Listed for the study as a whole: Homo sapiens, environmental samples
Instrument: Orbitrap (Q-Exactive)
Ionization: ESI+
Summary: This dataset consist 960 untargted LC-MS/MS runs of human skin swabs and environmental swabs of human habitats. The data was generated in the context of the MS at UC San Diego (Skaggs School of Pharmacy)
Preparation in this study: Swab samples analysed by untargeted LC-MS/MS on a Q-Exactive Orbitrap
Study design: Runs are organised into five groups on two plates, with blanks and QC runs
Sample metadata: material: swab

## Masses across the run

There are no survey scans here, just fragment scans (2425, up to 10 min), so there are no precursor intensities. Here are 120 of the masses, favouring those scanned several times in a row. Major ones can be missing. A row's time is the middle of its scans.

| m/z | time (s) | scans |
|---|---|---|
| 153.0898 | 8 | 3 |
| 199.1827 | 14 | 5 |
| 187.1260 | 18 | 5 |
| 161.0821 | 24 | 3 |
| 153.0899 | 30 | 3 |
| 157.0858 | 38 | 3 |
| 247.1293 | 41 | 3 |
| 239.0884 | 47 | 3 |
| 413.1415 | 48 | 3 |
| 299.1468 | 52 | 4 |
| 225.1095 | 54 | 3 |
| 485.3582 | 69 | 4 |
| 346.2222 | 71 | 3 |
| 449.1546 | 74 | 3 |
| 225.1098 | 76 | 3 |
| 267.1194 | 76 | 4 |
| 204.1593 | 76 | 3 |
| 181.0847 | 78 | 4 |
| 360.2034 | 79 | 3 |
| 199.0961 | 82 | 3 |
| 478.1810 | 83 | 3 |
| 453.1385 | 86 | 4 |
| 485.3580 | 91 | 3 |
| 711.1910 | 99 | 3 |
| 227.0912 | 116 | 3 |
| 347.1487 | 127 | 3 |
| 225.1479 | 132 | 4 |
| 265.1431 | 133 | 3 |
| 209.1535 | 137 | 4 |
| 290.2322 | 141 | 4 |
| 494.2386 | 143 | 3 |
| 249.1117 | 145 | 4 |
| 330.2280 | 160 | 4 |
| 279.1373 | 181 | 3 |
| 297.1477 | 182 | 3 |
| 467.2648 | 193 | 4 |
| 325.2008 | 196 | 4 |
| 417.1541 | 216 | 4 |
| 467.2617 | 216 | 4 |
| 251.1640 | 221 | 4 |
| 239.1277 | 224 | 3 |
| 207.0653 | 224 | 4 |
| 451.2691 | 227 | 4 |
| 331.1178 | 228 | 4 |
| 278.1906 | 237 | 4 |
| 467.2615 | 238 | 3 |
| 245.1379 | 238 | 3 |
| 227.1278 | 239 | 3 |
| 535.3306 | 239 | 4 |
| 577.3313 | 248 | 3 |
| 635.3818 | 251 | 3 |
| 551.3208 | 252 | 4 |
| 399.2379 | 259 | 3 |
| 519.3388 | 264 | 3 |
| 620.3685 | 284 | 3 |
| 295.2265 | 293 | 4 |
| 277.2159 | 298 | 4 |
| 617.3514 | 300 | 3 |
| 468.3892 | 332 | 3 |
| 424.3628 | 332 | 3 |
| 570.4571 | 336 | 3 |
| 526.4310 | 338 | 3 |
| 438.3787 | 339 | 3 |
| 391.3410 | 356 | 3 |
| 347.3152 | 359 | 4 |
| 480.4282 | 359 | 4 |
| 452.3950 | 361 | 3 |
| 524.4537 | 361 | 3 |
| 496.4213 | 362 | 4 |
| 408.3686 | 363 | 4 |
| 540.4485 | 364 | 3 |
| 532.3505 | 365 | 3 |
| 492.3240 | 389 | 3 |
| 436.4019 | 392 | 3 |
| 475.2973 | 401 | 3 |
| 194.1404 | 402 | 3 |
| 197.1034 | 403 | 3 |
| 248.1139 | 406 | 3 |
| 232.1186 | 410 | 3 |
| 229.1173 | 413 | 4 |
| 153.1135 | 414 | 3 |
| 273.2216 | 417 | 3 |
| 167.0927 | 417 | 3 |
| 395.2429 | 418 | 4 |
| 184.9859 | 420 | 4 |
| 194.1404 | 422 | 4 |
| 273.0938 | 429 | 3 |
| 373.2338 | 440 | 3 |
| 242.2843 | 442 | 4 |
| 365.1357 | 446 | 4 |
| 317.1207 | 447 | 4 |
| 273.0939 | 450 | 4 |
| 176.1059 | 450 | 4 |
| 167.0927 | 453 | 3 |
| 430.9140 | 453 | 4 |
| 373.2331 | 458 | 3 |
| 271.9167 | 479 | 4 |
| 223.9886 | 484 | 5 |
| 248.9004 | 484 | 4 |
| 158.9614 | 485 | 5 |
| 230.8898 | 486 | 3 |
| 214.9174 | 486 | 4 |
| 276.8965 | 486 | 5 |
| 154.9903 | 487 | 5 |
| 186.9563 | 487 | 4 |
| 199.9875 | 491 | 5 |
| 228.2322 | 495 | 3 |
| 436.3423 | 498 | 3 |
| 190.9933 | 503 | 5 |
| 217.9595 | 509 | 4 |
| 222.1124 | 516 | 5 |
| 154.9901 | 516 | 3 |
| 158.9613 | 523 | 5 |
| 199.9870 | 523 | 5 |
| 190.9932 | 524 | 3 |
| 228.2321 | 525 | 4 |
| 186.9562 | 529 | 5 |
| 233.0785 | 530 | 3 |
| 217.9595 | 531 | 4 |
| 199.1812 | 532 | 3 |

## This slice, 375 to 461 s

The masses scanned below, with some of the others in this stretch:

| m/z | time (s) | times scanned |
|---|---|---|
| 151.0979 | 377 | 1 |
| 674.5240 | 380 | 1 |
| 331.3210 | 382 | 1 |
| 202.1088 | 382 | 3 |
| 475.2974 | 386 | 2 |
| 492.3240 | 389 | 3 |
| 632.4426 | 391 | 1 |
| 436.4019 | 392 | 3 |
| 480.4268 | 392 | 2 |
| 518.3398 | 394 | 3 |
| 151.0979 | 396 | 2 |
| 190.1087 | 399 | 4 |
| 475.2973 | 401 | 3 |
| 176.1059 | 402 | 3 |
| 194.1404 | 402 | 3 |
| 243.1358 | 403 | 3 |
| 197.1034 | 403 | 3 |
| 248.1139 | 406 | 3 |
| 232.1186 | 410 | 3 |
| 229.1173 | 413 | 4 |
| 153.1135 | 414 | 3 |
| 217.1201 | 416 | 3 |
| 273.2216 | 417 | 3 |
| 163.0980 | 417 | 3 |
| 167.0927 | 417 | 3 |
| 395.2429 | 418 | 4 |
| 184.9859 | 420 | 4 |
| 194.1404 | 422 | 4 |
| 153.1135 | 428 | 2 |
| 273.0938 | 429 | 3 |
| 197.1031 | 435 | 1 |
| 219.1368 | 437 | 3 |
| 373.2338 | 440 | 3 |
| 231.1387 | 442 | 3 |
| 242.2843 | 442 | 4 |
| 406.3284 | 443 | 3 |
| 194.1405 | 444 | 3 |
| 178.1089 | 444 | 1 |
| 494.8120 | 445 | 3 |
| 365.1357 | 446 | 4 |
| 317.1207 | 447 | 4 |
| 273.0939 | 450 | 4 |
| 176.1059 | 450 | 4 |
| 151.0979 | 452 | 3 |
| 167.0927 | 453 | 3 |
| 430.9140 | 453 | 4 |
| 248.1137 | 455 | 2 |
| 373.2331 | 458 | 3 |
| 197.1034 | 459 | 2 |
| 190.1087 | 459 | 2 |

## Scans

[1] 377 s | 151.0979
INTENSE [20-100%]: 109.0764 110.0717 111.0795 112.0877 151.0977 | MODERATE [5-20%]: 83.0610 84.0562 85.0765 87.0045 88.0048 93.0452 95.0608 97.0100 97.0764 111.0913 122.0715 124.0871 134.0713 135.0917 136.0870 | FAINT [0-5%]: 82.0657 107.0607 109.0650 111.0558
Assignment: The ion is C7H11N4+. (p = 0.99).
Fragment ions: 82.0657 = C5H8N+ (C2H3N3 lost); 83.0610 = C4H7N2+ (C3H4N2 lost); 84.0562 = C3H6N3+ (C4H5N lost); 85.0765 = C4H9N2+ (C3H2N2 lost); 93.0452 = C5H5N2+ (C2H6N2 lost); 95.0608 = C5H7N2+ (C2H4N2 lost); 97.0764 = C5H9N2+ (C2H2N2 lost); 107.0607 = C6H7N2+ (CH4N2 lost); 109.0764 = C6H9N2+ (CH2N2 lost); 110.0717 = C5H8N3+ (C2H3N lost); 111.0913 = C6H11N2+ (CN2 lost); 112.0877 = C5H10N3+ (C2HN lost); 122.0715 = C6H8N3+ (CH3N lost); 124.0871 = C6H10N3+ (HCN lost); 134.0713 = C7H8N3+ (NH3 lost); 151.0977 = C7H11N4+ precursor

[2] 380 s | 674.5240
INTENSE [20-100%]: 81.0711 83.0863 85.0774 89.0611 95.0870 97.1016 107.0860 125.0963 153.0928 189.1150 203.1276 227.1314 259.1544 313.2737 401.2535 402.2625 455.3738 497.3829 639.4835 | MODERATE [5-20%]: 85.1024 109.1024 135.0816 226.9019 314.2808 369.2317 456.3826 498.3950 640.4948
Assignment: Fragments with one fitting formula: 107.0860 C8H11+, 97.1016 C7H13+. Formula: undetermined. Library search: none.

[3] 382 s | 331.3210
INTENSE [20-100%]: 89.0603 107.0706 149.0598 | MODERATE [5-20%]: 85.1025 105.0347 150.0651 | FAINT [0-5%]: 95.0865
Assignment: Ion formula probably C20H43O3+.

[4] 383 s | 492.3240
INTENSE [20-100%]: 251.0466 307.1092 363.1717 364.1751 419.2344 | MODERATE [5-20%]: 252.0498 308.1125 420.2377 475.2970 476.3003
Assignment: Tentatively bis(2,4-ditert-butylphenyl) hydrogen phosphate, CC(C)(C)c1ccc(OP(=O)(O)Oc2ccc(C(C)(C)C)cc2C(C)(C)C)c(C(C)(C)C)c1 (C28H43O4P, [M+NH4]+). (p = 0.64).
Structure candidates for C28H43O4P [M+NH4]+, most likely first: bis(2,4-ditert-butylphenyl) hydrogen phosphate, CC(C)(C)c1ccc(OP(=O)(O)Oc2ccc(C(C)(C)C)cc2C(C)(C)C)c(C(C)(C)C)c1 0.64; bis(2,6-ditert-butylphenyl) hydrogen phosphate, CC(C)(C)c1cccc(C(C)(C)C)c1OP(=O)(O)Oc1c(C(C)(C)C)cccc1C(C)(C)C 0.04; bis(3,5-ditert-butylphenyl) hydrogen phosphate, CC(C)(C)c1cc(OP(=O)(O)Oc2cc(C(C)(C)C)cc(C(C)(C)C)c2)cc(C(C)(C)C)c1 0.03; not listed 0.29
Fragment ions: 251.0466 = C12H12O4P+; 307.1092 = C16H20O4P+; 363.1717 = C20H28O4P+; 419.2344 = C24H36O4P+ (C4H11N lost); 475.2970 = C28H44O4P+ (NH3 lost)

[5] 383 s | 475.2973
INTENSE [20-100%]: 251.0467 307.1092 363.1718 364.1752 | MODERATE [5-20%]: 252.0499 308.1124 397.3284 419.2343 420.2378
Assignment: Appears at about the same time as scan 4, and the two masses fit one molecule, C28H43O4P, as [M+NH4]+ there and [M+H]+ here. That would make the ion C28H44O4P+.
Fragment ions: 251.0467 = C12H12O4P+; 307.1092 = C16H20O4P+; 363.1718 = C20H28O4P+; 419.2343 = C24H36O4P+ (C4H8 lost)

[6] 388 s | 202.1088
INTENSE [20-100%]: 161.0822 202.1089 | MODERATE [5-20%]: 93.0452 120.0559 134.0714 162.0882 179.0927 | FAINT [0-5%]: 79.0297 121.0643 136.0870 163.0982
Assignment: The ion is C10H12N5+. (p = 0.99).
Fragment ions: 79.0297 = C4H3N2+; 93.0452 = C5H5N2+; 120.0559 = C6H6N3+ (C4H6N2 lost); 134.0714 = C7H8N3+ (C3H4N2 lost); 136.0870 = C7H10N3+ (C3H2N2 lost); 161.0822 = C8H9N4+ (C2H3N lost); 163.0982 = C8H11N4+ (C2HN lost); 202.1089 = C10H12N5+ precursor

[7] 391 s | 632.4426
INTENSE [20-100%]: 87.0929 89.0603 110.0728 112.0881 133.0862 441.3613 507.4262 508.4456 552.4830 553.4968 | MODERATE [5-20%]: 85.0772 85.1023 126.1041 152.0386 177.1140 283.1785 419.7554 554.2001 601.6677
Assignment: Fragments with one fitting formula: 133.0862 C6H13O3+, 89.0603 C4H9O2+. Formula: undetermined. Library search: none.

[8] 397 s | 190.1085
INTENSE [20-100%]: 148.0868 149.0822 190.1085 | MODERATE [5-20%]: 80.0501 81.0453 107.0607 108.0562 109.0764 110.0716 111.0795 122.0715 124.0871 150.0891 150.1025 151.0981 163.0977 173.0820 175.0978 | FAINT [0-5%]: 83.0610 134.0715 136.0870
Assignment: The ion is C9H12N5+. (p = 0.99).
Fragment ions: 80.0501 = C5H6N+; 81.0453 = C4H5N2+; 83.0610 = C4H7N2+; 107.0607 = C6H7N2+ (C3H5N3 lost); 108.0562 = C5H6N3+ (C4H6N2 lost); 109.0764 = C6H9N2+ (C3H3N3 lost); 110.0716 = C5H8N3+ (C4H4N2 lost); 122.0715 = C6H8N3+ (C3H4N2 lost); 124.0871 = C6H10N3+ (C3H2N2 lost); 134.0715 = C7H8N3+ (C2H4N2 lost); 136.0870 = C7H10N3+ (C2H2N2 lost); 148.0868 = C8H10N3+ (CH2N2 lost); 149.0822 = C7H9N4+ (C2H3N lost); 150.0891 = C7H10N4+•; 150.1025 = C8H12N3+ (CN2 lost); 151.0981 = C7H11N4+ (C2HN lost); 163.0977 = C8H11N4+ (HCN lost); 173.0820 = C9H9N4+ (NH3 lost); 190.1085 = C9H12N5+ precursor

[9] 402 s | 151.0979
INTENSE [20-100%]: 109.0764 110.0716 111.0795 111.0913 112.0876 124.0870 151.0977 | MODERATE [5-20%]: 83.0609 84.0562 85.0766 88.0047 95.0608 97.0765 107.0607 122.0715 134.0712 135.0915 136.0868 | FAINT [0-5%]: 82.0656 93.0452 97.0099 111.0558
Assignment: The ion is C7H11N4+. (p = 0.99).
Fragment ions: 82.0656 = C5H8N+ (C2H3N3 lost); 83.0609 = C4H7N2+ (C3H4N2 lost); 84.0562 = C3H6N3+ (C4H5N lost); 85.0766 = C4H9N2+ (C3H2N2 lost); 93.0452 = C5H5N2+ (C2H6N2 lost); 95.0608 = C5H7N2+ (C2H4N2 lost); 97.0765 = C5H9N2+ (C2H2N2 lost); 107.0607 = C6H7N2+ (CH4N2 lost); 109.0764 = C6H9N2+ (CH2N2 lost); 110.0716 = C5H8N3+ (C2H3N lost); 111.0913 = C6H11N2+ (CN2 lost); 112.0876 = C5H10N3+ (C2HN lost); 122.0715 = C6H8N3+ (CH3N lost); 124.0870 = C6H10N3+ (HCN lost); 134.0712 = C7H8N3+ (NH3 lost); 151.0977 = C7H11N4+ precursor

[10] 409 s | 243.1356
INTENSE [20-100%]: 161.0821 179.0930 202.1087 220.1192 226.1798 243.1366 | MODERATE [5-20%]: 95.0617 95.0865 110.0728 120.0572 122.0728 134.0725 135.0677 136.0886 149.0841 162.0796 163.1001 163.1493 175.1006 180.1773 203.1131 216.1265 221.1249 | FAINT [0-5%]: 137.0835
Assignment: The ion is C12H15N6+. This ion alone may not settle the call. (p = 0.96).
Fragment ions: 95.0865 = C7H11+; 161.0821 = C8H9N4+ (C4H6N2 lost); 202.1087 = C10H12N5+ (C2H3N lost); 243.1366 = C12H15N6+ precursor

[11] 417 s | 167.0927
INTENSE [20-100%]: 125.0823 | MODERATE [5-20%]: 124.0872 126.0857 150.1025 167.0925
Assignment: The ion is C7H11N4O+. (p = 0.98). Likely class: Organonitrogen compounds.
Fragment ions: 124.0872 = C6H10N3+ (HNCO lost); 125.0823 = C5H9N4+ (C2H2O lost); 167.0925 = C7H11N4O+ precursor

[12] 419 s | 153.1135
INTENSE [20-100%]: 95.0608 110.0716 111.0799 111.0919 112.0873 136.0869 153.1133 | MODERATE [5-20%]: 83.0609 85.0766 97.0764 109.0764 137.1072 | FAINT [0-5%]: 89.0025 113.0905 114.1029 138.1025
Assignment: The ion is C7H13N4+. (p = 1.00).
Fragment ions: 83.0609 = C4H7N2+ (C3H6N2 lost); 85.0766 = C4H9N2+ (C3H4N2 lost); 95.0608 = C5H7N2+ (C2H6N2 lost); 97.0764 = C5H9N2+ (C2H4N2 lost); 109.0764 = C6H9N2+ (CH4N2 lost); 110.0716 = C5H8N3+ (C2H5N lost); 111.0919 = C6H11N2+ (CH2N2 lost); 112.0873 = C5H10N3+ (C2H3N lost); 114.1029 = C5H12N3+ (C2HN lost); 136.0869 = C7H10N3+ (NH3 lost); 153.1133 = C7H13N4+ precursor

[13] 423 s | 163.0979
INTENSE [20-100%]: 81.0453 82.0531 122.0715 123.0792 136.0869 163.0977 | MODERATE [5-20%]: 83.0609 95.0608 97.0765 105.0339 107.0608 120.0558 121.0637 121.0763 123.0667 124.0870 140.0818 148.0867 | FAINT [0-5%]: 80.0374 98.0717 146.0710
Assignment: The ion is C8H11N4+. (p = 1.00).
Fragment ions: 81.0453 = C4H5N2+ (C4H6N2 lost); 83.0609 = C4H7N2+ (C4H4N2 lost); 95.0608 = C5H7N2+ (C3H4N2 lost); 97.0765 = C5H9N2+ (C3H2N2 lost); 98.0717 = C4H8N3+ (C4H3N lost); 107.0608 = C6H7N2+ (C2H4N2 lost); 120.0558 = C6H6N3+ (C2H5N lost); 121.0763 = C7H9N2+ (CH2N2 lost); 122.0715 = C6H8N3+ (C2H3N lost); 124.0870 = C6H10N3+ (C2HN lost); 136.0869 = C7H10N3+ (HCN lost); 146.0710 = C8H8N3+ (NH3 lost); 163.0977 = C8H11N4+ precursor

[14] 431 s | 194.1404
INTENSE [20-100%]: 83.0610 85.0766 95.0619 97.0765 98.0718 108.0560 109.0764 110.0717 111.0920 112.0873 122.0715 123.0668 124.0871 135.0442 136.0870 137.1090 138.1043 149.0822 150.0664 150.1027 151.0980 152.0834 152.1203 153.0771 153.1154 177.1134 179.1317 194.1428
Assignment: The ion is C9H16N5+. (p = 0.99).
Fragment ions: 83.0610 = C4H7N2+; 85.0766 = C4H9N2+; 97.0765 = C5H9N2+ (C4H7N3 lost); 98.0718 = C4H8N3+ (C5H8N2 lost); 108.0560 = C5H6N3+ (C4H10N2 lost); 109.0764 = C6H9N2+ (C3H7N3 lost); 110.0717 = C5H8N3+ (C4H8N2 lost); 111.0920 = C6H11N2+ (C3H5N3 lost); 112.0873 = C5H10N3+ (C4H6N2 lost); 122.0715 = C6H8N3+ (C3H8N2 lost); 124.0871 = C6H10N3+ (C3H6N2 lost); 136.0870 = C7H10N3+ (C2H6N2 lost); 149.0822 = C7H9N4+ (C2H7N lost); 150.1027 = C8H12N3+ (CH4N2 lost); 151.0980 = C7H11N4+ (C2H5N lost)

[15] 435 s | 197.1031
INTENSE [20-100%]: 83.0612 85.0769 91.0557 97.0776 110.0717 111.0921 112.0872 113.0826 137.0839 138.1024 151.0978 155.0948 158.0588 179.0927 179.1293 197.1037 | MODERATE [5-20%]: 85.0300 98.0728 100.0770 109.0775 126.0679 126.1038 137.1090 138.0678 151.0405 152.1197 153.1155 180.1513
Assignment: Likely formula C8H12N4O2 ([M+H]+, ion C8H13N4O2+). (p = 0.83).
Structure candidates for C8H12N4O2 [M+H]+, most likely first: 2-acetamido-3-(1H-imidazol-5-yl)propanamide, CC(=O)NC(Cc1cnc[nH]1)C(N)=O 0.09; N-acetyl-2-amino-3-(1H-imidazol-5-yl)propanamide, CC(=O)NC(=O)C(N)Cc1cnc[nH]1 0.06; CC(=N)NC(Cc1cnc[nH]1)C(=O)O (in silico) 0.03; not listed 0.82
Fragment ions: 83.0612 = C4H7N2+; 85.0769 = C4H9N2+; 110.0717 = C5H8N3+ (C3H5NO2 lost); 111.0921 = C6H11N2+ (C2H2N2O2 lost); 112.0872 = C5H10N3+ (C3H3NO2 lost); 113.0826 = C4H9N4+ (C4H4O2 lost); 138.1024 = C7H12N3+ (CHNO2 lost); 151.0978 = C7H11N4+ (CH2O2 lost); 179.0927 = C8H11N4O+ (H2O lost); 197.1037 = C8H13N4O2+ precursor

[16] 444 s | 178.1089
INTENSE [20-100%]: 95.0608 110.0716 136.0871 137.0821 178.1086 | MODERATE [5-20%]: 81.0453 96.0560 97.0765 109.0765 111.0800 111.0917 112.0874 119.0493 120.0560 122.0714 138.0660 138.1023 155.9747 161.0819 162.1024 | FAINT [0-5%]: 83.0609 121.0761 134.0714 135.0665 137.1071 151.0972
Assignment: The ion is C8H12N5+. (p = 1.00).
Fragment ions: 81.0453 = C4H5N2+ (C4H7N3 lost); 83.0609 = C4H7N2+ (C4H5N3 lost); 95.0608 = C5H7N2+ (C3H5N3 lost); 96.0560 = C4H6N3+ (C4H6N2 lost); 97.0765 = C5H9N2+ (C3H3N3 lost); 109.0765 = C6H9N2+ (C2H3N3 lost); 110.0716 = C5H8N3+ (C3H4N2 lost); 111.0917 = C6H11N2+ (C2HN3 lost); 112.0874 = C5H10N3+ (C3H2N2 lost); 120.0560 = C6H6N3+ (C2H6N2 lost); 121.0761 = C7H9N2+ (CH3N3 lost); 122.0714 = C6H8N3+ (C2H4N2 lost); 134.0714 = C7H8N3+ (CH4N2 lost); 136.0871 = C7H10N3+ (CH2N2 lost); 137.0821 = C6H9N4+ (C2H3N lost); 138.1023 = C7H12N3+ (CN2 lost); 151.0972 = C7H11N4+ (HCN lost); 161.0819 = C8H9N4+ (NH3 lost); 178.1086 = C8H12N5+ precursor

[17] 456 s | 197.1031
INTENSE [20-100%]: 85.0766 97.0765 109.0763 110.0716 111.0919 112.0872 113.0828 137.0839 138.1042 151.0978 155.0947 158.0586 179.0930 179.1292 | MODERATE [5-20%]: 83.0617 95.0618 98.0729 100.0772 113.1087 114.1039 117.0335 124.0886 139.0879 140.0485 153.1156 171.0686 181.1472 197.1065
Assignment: Likely formula C8H12N4O2 ([M+H]+, ion C8H13N4O2+). (p = 0.83).
Structure candidates for C8H12N4O2 [M+H]+, most likely first: 2-acetamido-3-(1H-imidazol-5-yl)propanamide, CC(=O)NC(Cc1cnc[nH]1)C(N)=O 0.09; N-acetyl-2-amino-3-(1H-imidazol-5-yl)propanamide, CC(=O)NC(=O)C(N)Cc1cnc[nH]1 0.06; CC(=N)NC(Cc1cnc[nH]1)C(=O)O (in silico) 0.03; not listed 0.82
Fragment ions: 85.0766 = C4H9N2+; 97.0765 = C5H9N2+; 109.0763 = C6H9N2+ (C2H4N2O2 lost); 110.0716 = C5H8N3+ (C3H5NO2 lost); 111.0919 = C6H11N2+ (C2H2N2O2 lost); 112.0872 = C5H10N3+ (C3H3NO2 lost); 113.0828 = C4H9N4+ (C4H4O2 lost); 151.0978 = C7H11N4+ (CH2O2 lost); 179.0930 = C8H11N4O+ (H2O lost)

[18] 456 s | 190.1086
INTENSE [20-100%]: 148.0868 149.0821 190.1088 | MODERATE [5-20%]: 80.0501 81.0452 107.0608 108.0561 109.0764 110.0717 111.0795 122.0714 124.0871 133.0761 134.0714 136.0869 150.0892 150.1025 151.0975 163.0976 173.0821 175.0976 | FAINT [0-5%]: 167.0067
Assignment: The ion is C9H12N5+. (p = 0.97).
Fragment ions: 80.0501 = C5H6N+; 81.0452 = C4H5N2+; 107.0608 = C6H7N2+ (C3H5N3 lost); 108.0561 = C5H6N3+ (C4H6N2 lost); 109.0764 = C6H9N2+ (C3H3N3 lost); 110.0717 = C5H8N3+ (C4H4N2 lost); 122.0714 = C6H8N3+ (C3H4N2 lost); 124.0871 = C6H10N3+ (C3H2N2 lost); 133.0761 = C8H9N2+ (CH3N3 lost); 134.0714 = C7H8N3+ (C2H4N2 lost); 136.0869 = C7H10N3+ (C2H2N2 lost); 148.0868 = C8H10N3+ (CH2N2 lost); 149.0821 = C7H9N4+ (C2H3N lost); 150.0892 = C7H10N4+•; 150.1025 = C8H12N3+ (CN2 lost); 151.0975 = C7H11N4+ (C2HN lost); 163.0976 = C8H11N4+ (HCN lost); 173.0821 = C9H9N4+ (NH3 lost); 190.1088 = C9H12N5+ precursor

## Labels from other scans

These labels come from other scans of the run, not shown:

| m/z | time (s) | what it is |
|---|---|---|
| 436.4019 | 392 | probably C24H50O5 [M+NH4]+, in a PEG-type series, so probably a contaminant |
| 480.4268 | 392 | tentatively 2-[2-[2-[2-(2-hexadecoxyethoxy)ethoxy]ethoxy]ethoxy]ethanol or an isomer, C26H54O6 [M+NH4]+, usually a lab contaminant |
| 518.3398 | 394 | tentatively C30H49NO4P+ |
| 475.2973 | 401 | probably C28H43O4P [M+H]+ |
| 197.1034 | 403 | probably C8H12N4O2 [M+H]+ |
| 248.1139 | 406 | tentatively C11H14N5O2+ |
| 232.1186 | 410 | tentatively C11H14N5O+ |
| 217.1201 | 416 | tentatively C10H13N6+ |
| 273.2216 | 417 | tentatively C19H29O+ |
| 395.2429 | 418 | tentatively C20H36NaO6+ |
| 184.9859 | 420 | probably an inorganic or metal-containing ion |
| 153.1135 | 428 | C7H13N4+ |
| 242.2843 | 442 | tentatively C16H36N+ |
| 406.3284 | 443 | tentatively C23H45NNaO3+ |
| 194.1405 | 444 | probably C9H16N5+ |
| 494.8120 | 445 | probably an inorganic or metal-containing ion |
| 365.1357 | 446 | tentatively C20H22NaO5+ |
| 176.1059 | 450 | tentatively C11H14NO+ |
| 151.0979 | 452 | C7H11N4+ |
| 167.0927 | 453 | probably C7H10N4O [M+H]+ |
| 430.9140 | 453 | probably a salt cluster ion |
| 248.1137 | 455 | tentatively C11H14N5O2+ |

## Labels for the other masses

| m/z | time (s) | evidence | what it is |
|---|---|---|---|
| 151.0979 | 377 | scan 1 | C7H11N4+ |
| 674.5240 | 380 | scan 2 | unknown |
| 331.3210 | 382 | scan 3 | tentatively C20H43O3+ |
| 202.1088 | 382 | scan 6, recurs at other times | C10H12N5+ (perhaps background, or a peak's tail) |
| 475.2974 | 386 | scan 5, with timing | probably [M+H]+ of the molecule that gives 492.3240 (C28H43O4P), usually a lab contaminant |
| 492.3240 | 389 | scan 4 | tentatively bis(2,4-ditert-butylphenyl) hydrogen phosphate, C28H43O4P [M+NH4]+, usually a lab contaminant |
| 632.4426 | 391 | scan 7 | unknown |
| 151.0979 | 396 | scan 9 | C7H11N4+ |
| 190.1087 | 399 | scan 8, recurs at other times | C9H12N5+ (perhaps background, or a peak's tail) |
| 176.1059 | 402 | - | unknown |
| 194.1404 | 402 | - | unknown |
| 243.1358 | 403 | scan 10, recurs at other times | probably C12H15N6+ (perhaps background, or a peak's tail) |
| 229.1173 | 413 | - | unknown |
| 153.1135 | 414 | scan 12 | C7H13N4+ |
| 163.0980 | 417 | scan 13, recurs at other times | C8H11N4+ (perhaps background, or a peak's tail) |
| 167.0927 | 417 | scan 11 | C7H11N4O+ |
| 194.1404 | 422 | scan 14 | C9H16N5+ |
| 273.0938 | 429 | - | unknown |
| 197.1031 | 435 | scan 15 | probably C8H12N4O2 [M+H]+ |
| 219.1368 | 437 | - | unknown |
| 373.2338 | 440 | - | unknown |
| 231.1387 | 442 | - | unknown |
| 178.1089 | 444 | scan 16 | C8H12N5+ |
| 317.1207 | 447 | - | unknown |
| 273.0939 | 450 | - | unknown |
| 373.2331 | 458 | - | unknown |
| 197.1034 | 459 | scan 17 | probably C8H12N4O2 [M+H]+ |
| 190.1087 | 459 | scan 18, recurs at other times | C9H12N5+ (perhaps background, or a peak's tail) |

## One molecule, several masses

- At 389 s, 2 masses probably come from one molecule, tentatively bis(2,4-ditert-butylphenyl) hydrogen phosphate (C28H43O4P), usually a lab contaminant: 492.3240 [M+NH4]+ and 475.2974 [M+H]+.